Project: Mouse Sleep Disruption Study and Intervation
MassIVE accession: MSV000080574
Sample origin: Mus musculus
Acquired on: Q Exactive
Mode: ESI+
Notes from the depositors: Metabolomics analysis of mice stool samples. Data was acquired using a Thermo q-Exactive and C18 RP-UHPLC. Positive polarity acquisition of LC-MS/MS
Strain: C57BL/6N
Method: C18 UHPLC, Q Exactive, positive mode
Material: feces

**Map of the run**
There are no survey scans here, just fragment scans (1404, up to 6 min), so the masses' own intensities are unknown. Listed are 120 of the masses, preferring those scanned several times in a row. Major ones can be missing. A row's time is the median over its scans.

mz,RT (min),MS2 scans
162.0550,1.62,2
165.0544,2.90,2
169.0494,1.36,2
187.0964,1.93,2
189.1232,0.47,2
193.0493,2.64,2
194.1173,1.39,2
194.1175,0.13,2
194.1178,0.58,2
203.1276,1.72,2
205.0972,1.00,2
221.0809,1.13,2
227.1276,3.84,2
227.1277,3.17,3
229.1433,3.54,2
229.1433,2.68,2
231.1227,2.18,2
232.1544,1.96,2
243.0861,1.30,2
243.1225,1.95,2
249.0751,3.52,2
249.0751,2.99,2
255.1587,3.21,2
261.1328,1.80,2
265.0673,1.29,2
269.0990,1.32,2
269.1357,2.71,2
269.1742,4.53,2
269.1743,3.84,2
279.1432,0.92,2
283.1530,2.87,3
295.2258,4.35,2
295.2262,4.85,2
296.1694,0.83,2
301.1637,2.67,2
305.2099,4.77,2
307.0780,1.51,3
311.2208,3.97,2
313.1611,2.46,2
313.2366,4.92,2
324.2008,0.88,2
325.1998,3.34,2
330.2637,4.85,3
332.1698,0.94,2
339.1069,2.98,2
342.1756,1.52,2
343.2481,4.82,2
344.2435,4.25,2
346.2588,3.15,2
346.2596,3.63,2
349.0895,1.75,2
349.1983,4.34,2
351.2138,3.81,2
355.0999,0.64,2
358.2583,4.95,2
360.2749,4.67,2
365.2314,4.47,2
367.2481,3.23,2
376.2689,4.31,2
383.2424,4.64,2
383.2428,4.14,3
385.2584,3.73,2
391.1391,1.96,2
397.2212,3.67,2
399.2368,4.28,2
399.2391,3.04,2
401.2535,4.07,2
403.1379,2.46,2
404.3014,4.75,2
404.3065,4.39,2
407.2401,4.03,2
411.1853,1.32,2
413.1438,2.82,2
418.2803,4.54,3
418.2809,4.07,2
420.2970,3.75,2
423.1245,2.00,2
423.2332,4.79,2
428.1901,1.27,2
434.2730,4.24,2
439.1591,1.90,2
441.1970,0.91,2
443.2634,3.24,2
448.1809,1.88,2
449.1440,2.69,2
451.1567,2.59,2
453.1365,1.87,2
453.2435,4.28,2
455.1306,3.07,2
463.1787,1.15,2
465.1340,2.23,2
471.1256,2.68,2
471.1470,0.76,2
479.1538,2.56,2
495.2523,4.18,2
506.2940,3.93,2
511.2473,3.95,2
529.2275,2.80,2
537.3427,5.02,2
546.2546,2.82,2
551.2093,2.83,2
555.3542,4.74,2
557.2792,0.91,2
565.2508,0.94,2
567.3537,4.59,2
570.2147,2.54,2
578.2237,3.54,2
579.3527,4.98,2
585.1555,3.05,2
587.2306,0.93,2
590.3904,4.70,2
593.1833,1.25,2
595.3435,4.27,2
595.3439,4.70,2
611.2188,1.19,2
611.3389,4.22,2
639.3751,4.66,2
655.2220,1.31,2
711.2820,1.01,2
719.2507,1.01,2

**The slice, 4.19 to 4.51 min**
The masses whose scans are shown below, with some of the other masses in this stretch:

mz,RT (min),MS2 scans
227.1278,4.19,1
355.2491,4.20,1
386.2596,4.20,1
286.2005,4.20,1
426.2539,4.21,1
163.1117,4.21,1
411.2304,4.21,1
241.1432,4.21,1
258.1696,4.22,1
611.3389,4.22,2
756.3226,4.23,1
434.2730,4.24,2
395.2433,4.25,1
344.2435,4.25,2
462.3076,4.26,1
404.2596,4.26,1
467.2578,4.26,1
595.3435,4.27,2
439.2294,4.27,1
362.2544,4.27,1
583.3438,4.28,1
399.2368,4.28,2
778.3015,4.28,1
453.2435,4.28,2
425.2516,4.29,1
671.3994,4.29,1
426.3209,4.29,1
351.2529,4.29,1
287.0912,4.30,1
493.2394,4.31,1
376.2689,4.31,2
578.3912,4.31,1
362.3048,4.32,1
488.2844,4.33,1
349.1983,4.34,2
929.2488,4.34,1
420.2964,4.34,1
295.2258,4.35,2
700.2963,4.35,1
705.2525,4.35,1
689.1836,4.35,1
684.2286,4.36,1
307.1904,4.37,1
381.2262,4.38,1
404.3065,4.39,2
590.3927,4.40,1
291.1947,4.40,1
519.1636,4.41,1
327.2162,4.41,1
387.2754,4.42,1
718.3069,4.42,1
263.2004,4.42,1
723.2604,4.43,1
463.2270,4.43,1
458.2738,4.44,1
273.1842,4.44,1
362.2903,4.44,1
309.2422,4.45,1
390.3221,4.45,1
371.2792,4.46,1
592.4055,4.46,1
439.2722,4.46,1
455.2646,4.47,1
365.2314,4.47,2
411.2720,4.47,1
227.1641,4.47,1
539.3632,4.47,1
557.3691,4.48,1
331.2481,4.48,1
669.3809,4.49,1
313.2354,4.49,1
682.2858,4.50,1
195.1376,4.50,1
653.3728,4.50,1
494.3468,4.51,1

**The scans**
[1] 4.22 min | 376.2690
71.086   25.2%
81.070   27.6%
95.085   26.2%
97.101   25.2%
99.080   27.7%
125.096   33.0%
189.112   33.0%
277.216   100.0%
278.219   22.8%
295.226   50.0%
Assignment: C19H38NO6+; most likely C19H34O6 as [M+NH4]+. No structure assigned. This scan alone may not settle the call.

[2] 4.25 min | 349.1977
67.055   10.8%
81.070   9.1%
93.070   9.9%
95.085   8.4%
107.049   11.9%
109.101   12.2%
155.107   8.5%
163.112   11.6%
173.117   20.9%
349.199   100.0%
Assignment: C18H30NaO5+; most likely C18H30O5 as [M+Na]+. No structure assigned.

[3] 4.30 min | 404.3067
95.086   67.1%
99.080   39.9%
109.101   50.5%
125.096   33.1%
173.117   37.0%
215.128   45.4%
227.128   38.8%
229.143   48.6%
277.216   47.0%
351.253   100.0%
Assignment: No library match. No formula scored well. Fragments with one fitting formula: 173.117 C9H17O3+, 109.101 C8H13+, 95.086 C7H11+.

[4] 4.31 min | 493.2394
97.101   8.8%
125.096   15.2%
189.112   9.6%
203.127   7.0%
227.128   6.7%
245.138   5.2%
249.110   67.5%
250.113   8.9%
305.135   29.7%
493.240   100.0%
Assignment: C24H38NaO9+; most likely C24H38O9 as [M+Na]+. No structure assigned.

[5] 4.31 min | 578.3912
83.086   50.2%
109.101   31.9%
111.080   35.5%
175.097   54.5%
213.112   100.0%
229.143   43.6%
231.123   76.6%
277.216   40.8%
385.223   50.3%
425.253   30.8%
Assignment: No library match. No formula scored well. Fragments with one fitting formula: 109.101 C8H13+, 83.086 C6H11+.

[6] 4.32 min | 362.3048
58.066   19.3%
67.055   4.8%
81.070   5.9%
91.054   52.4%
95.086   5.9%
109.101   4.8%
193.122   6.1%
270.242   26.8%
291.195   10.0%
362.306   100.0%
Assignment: [M]+ of C23H40NO2; a weak lead is C[N+](C)(CCCCCCCCCCCCCC(=O)O)Cc1ccccc1 or something close to it. Class: Benzene and substituted derivatives.
Ranked candidates for C23H40NO2 [M]+:
C[N+](C)(CCCCCCCCCCCCCC(=O)O)Cc1ccccc1: 0.43
none of these: 0.57

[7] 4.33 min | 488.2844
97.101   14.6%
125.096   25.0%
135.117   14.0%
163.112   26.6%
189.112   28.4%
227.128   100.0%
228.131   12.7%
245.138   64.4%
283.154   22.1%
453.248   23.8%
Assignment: Appears at about the same time as scan 4, and the two masses fit one molecule, C24H38O9, as [M+Na]+ there and [M+NH4]+ here. From this scan alone: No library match. Formula candidates: C24H42NO9+, score 0.51. The first would be C24H38O9 as [M+NH4]+. Neutral losses: H2O + NH3 to 453.248. Fragments with one fitting formula: 163.112 C11H15O+, 135.117 C10H15+, 97.101 C7H13+.

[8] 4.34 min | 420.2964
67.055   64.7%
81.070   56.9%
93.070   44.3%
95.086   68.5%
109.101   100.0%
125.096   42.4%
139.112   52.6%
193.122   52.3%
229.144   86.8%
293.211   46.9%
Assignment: C21H42NO7+; most likely C21H38O7 as [M+NH4]+. No structure assigned. Class: Fatty Acyls.

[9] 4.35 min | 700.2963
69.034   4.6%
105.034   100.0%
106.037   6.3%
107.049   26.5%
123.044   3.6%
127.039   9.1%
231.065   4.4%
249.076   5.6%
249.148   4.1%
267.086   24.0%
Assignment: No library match. Formula candidates: C36H46NO13+, score 0.24; C24H50N3O20+, score 0.12.

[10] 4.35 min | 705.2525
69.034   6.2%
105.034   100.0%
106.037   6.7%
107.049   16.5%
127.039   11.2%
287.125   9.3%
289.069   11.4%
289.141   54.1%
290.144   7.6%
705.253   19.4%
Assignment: Ion formula probably C36H42NaO13+. This ion alone may not settle the call.

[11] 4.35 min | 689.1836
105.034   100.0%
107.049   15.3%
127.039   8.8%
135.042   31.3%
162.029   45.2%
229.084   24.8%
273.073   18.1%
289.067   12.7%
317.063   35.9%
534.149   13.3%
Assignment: C34H34NaO14+; most likely C34H34O14 as [M+Na]+. No structure assigned.

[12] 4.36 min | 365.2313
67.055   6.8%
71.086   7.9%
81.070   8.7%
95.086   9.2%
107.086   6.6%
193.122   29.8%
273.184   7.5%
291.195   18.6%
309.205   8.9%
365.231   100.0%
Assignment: Composition C21H33O5+; not identified further. This scan alone may not settle the call.

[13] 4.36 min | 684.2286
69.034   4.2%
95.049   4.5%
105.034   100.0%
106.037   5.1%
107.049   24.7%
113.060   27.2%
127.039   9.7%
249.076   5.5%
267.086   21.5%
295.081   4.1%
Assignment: Appears at about the same time as scan 11, and together they fit one molecule, C34H34O14, as [M+Na]+ there and [M+NH4]+ here. That would make the ion C34H38NO14+.

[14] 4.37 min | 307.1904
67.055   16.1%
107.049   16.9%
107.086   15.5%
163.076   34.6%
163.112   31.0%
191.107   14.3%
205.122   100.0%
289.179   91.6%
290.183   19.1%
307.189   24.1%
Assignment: Composition C18H27O4+; not identified further.

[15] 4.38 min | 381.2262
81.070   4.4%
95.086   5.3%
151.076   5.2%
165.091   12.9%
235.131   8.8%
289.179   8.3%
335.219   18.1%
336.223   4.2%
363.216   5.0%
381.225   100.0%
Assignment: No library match. Formula candidates: C19H34NaO6+, score 0.20. Neutral losses: H2O to 363.216. Fragments with one fitting formula: 95.086 C7H11+, 81.070 C6H9+.

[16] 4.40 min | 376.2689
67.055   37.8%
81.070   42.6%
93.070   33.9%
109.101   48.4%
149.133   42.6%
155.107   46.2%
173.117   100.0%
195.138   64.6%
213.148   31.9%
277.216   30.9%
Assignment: C19H38NO6+; most likely C19H34O6 as [M+NH4]+. No structure assigned.

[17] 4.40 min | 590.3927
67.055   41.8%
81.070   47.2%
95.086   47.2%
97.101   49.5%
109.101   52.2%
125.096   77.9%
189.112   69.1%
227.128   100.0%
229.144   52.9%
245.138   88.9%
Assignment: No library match. No formula scored well. Fragments with one fitting formula: 109.101 C8H13+, 97.101 C7H13+, 95.086 C7H11+, 81.070 C6H9+, 67.055 C5H7+.

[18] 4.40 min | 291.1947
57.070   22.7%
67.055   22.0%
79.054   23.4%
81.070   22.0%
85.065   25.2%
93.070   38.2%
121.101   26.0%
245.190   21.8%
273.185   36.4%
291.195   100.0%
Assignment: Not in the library, but it fragments like FA 18:4 offset by +13.9793 = +O -H2. (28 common, 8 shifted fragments) That gives C18H26O3 ([M+H]+). Reads as CH2 oxidized to a carbonyl. The formula is firmer than the structure.

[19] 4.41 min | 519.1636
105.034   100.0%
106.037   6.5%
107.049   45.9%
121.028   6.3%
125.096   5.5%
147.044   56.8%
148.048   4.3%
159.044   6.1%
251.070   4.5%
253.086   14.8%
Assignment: Composition C29H27O9+; not identified further.

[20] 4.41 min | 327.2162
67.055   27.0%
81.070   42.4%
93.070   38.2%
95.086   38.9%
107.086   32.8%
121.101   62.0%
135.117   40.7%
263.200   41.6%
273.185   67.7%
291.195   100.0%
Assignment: Elutes with scan 2, and together they fit one molecule, C18H30O5, as [M+Na]+ there and [M+H]+ here. That would make the ion C18H31O5+.

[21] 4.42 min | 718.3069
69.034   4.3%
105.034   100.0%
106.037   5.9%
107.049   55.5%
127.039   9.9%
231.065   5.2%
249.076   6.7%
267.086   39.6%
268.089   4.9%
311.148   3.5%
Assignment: C36H48NO14+; most likely C36H44O14 as [M+NH4]+. No structure assigned. This ion alone may not settle the call.

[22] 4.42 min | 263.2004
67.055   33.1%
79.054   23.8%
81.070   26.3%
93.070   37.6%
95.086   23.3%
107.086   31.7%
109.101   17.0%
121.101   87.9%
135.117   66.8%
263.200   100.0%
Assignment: Composition C17H27O2+; not identified further.

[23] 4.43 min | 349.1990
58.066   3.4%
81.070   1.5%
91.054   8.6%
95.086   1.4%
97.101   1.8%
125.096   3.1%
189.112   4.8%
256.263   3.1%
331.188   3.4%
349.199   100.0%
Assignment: C18H30NaO5+; most likely C18H30O5 as [M+Na]+. No structure assigned.

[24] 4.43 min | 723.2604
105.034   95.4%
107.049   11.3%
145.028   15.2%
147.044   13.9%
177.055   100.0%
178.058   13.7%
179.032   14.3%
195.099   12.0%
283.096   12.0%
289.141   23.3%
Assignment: Comes out with scan 21, and the two masses fit one molecule, C36H44O14, as [M+NH4]+ there and [M+Na]+ here. That would make the ion C36H44NaO14+.

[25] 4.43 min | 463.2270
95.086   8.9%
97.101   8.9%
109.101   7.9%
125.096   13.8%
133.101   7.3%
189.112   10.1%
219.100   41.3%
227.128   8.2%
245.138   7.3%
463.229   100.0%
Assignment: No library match. No formula scored well. Fragments with one fitting formula: 133.101 C10H13+, 109.101 C8H13+, 97.101 C7H13+, 95.086 C7H11+.

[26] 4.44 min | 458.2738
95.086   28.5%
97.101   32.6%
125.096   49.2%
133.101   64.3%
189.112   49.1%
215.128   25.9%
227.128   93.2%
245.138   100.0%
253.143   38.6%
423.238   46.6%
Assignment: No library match. Formula candidates: C23H40NO8+, score 0.65. The first would be C23H36O8 as [M+NH4]+. Neutral losses: H2O + NH3 to 423.238. Fragments with one fitting formula: 133.101 C10H13+, 125.096 C8H13O+, 97.101 C7H13+, 95.086 C7H11+.

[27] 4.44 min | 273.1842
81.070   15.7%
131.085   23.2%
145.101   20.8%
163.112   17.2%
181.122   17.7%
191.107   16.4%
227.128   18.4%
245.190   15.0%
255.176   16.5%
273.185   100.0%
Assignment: Appears at about the same time as scan 18, and the two masses fit one molecule, C18H26O3, as [M+H]+ there and [M+H-H2O]+ here. The ion is then C18H25O2+.

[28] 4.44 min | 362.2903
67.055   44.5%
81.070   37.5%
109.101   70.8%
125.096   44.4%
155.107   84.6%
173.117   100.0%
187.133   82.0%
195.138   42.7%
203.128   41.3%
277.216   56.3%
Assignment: C19H40NO5+; most likely C19H36O5 as [M+NH4]+. No structure assigned. Class: Fatty Acyls.

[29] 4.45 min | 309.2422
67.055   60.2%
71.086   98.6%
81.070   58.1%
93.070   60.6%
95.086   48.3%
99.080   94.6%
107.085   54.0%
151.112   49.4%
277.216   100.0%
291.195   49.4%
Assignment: Elutes with scan 28, and the two masses fit one molecule, C19H36O5, as [M+NH4]+ there and [M+H-2H2O]+ here. That would make the ion C19H33O3+.

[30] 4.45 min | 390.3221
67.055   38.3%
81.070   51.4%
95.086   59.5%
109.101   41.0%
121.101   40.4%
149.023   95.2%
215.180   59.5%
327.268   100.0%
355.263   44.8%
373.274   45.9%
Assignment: C21H44NO5+; most likely C21H40O5 as [M+NH4]+. No structure assigned. This scan alone may not settle the call.

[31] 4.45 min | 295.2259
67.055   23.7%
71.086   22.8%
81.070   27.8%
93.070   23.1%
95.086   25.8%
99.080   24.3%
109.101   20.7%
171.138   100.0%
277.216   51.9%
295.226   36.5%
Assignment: Composition C18H31O3+; not identified further.

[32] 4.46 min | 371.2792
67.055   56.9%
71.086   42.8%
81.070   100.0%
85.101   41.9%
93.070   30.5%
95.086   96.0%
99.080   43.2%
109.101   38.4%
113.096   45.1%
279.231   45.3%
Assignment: C21H39O5+; most likely C21H38O5 as [M+H]+. No structure assigned.

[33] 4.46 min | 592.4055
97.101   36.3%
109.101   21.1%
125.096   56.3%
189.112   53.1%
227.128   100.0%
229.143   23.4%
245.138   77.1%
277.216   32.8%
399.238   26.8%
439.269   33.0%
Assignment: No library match. No formula scored well. Fragments with one fitting formula: 109.101 C8H13+, 97.101 C7H13+.

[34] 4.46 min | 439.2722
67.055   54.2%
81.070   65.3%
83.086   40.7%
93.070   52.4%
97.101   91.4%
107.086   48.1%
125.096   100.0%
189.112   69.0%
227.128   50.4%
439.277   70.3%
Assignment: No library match. Formula candidates: C21H43O7S+, score 0.75. The first would be C21H42O7S as [M+H]+. Fragments with one fitting formula: 107.086 C8H11+, 97.101 C7H13+, 93.070 C7H9+, 81.070 C6H9+, 67.055 C5H7+.

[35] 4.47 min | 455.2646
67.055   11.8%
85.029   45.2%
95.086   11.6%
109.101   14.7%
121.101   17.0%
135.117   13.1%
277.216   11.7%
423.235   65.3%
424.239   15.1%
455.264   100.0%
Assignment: Ion formula probably C24H39O8+.

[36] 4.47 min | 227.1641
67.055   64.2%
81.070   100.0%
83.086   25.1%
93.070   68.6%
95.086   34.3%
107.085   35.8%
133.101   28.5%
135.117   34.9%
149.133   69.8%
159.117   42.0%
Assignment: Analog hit: Dodecanedioic acid | O=C(O)CCCCCCCCCCC(=O)O | [M+H-H2O]+ | delta +14.0157 | +CH2. (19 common, 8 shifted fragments) Ion formula C13H23O3+. The formula is firmer than the structure.

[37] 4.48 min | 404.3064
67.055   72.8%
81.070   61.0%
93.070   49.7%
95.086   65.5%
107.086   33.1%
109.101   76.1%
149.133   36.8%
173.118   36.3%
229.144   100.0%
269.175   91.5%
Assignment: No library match. No formula scored well. Fragments with one fitting formula: 109.101 C8H13+, 95.086 C7H11+, 93.070 C7H9+, 81.070 C6H9+, 67.055 C5H7+.

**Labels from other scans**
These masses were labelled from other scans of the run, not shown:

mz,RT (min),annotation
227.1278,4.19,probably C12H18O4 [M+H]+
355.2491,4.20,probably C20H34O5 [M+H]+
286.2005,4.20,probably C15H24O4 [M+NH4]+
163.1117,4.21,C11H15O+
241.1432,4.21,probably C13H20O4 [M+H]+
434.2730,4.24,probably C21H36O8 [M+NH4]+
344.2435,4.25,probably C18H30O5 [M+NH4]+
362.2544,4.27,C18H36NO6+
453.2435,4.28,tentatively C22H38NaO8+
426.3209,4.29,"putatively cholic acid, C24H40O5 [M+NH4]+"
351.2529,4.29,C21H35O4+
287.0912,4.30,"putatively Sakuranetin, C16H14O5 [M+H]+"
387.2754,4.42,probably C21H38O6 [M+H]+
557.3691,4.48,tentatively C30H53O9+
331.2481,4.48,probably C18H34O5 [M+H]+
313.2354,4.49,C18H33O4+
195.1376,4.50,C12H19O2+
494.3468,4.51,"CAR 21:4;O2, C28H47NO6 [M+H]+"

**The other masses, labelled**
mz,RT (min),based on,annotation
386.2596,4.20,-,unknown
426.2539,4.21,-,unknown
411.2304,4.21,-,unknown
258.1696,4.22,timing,probably [M+NH4]+ of the molecule that gives 241.1432 (C13H20O4)
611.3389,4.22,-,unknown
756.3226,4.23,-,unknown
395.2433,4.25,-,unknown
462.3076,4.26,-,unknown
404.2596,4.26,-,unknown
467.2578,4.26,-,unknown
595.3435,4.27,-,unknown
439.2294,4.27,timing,probably [M+Na]+ of the molecule that gives 434.2730 (C21H36O8)
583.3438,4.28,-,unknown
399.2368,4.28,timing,probably [M+H-H2O]+ of the molecule that gives 434.2730 (C21H36O8)
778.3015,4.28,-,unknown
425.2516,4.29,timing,probably [M+Na]+ of the molecule that gives 420.2964 (C21H38O7)
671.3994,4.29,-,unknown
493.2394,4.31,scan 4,probably C24H38O9 [M+Na]+
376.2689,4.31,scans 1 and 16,probably C19H34O6 [M+NH4]+
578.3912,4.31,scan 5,unknown
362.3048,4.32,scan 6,"tentatively C[N+](C)(CCCCCCCCCCCCCC(=O)O)Cc1ccccc1 or an isomer, C23H40NO2 [M]+"
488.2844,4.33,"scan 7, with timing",probably [M+NH4]+ of the molecule that gives 493.2394 (C24H38O9)
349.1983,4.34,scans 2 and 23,probably C18H30O5 [M+Na]+
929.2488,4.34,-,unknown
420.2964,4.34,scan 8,probably C21H38O7 [M+NH4]+
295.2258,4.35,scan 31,C18H31O3+
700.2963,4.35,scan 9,unknown
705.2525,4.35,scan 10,tentatively C36H42NaO13+
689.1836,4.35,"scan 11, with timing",probably [M+Na]+ of the molecule that gives 684.2286 (C34H34O14)
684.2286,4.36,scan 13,probably C34H34O14 [M+NH4]+
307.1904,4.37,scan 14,C18H27O4+
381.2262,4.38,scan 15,unknown
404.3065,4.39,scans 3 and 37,unknown
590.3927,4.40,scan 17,unknown
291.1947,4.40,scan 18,probably C18H26O3 [M+H]+
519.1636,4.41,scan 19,C29H27O9+
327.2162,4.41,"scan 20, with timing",probably [M+H]+ of the molecule that gives 349.1983 (C18H30O5)
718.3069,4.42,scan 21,probably C36H44O14 [M+NH4]+
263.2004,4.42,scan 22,C17H27O2+
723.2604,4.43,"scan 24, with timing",probably [M+Na]+ of the molecule that gives 718.3069 (C36H44O14)
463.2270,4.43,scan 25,unknown
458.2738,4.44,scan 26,unknown
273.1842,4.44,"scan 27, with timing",probably [M+H-H2O]+ of the molecule that gives 291.1947 (C18H26O3)
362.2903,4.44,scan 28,probably C19H36O5 [M+NH4]+
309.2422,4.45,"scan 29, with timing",probably [M+H-2H2O]+ of the molecule that gives 362.2903 (C19H36O5)
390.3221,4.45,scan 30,probably C21H40O5 [M+NH4]+
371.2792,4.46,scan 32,probably C21H38O5 [M+H]+
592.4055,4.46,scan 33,unknown
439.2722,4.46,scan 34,unknown
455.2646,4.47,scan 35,tentatively C24H39O8+
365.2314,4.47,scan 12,probably C21H33O5+
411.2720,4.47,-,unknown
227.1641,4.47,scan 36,C13H23O3+
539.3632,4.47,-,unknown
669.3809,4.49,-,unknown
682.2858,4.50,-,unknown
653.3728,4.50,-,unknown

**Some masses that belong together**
- At 4.21 min, 2 masses probably come from one molecule, C13H20O4: 241.1432 [M+H]+ and 258.1696 [M+NH4]+.
- At 4.24 min, 3 masses probably come from one molecule, C21H36O8: 434.2730 [M+NH4]+, 439.2294 [M+Na]+ and 399.2368 [M+H-H2O]+.
- At 4.31 min, 2 masses probably come from one molecule, C24H38O9: 493.2394 [M+Na]+ and 488.2844 [M+NH4]+.
- At 4.34 min, 2 masses probably come from one molecule, C18H30O5: 349.1983 [M+Na]+ and 327.2162 [M+H]+.
- At 4.34 min, 2 masses probably come from one molecule, C21H38O7: 420.2964 [M+NH4]+ and 425.2516 [M+Na]+.
- At 4.36 min, 2 masses probably come from one molecule, C34H34O14: 684.2286 [M+NH4]+ and 689.1836 [M+Na]+.
- At 4.40 min, 2 masses probably come from one molecule, C18H26O3: 291.1947 [M+H]+ and 273.1842 [M+H-H2O]+.
- At 4.42 min, 2 masses probably come from one molecule, C36H44O14: 718.3069 [M+NH4]+ and 723.2604 [M+Na]+.
- At 4.44 min, 2 masses probably come from one molecule, C19H36O5: 362.2903 [M+NH4]+ and 309.2422 [M+H-2H2O]+.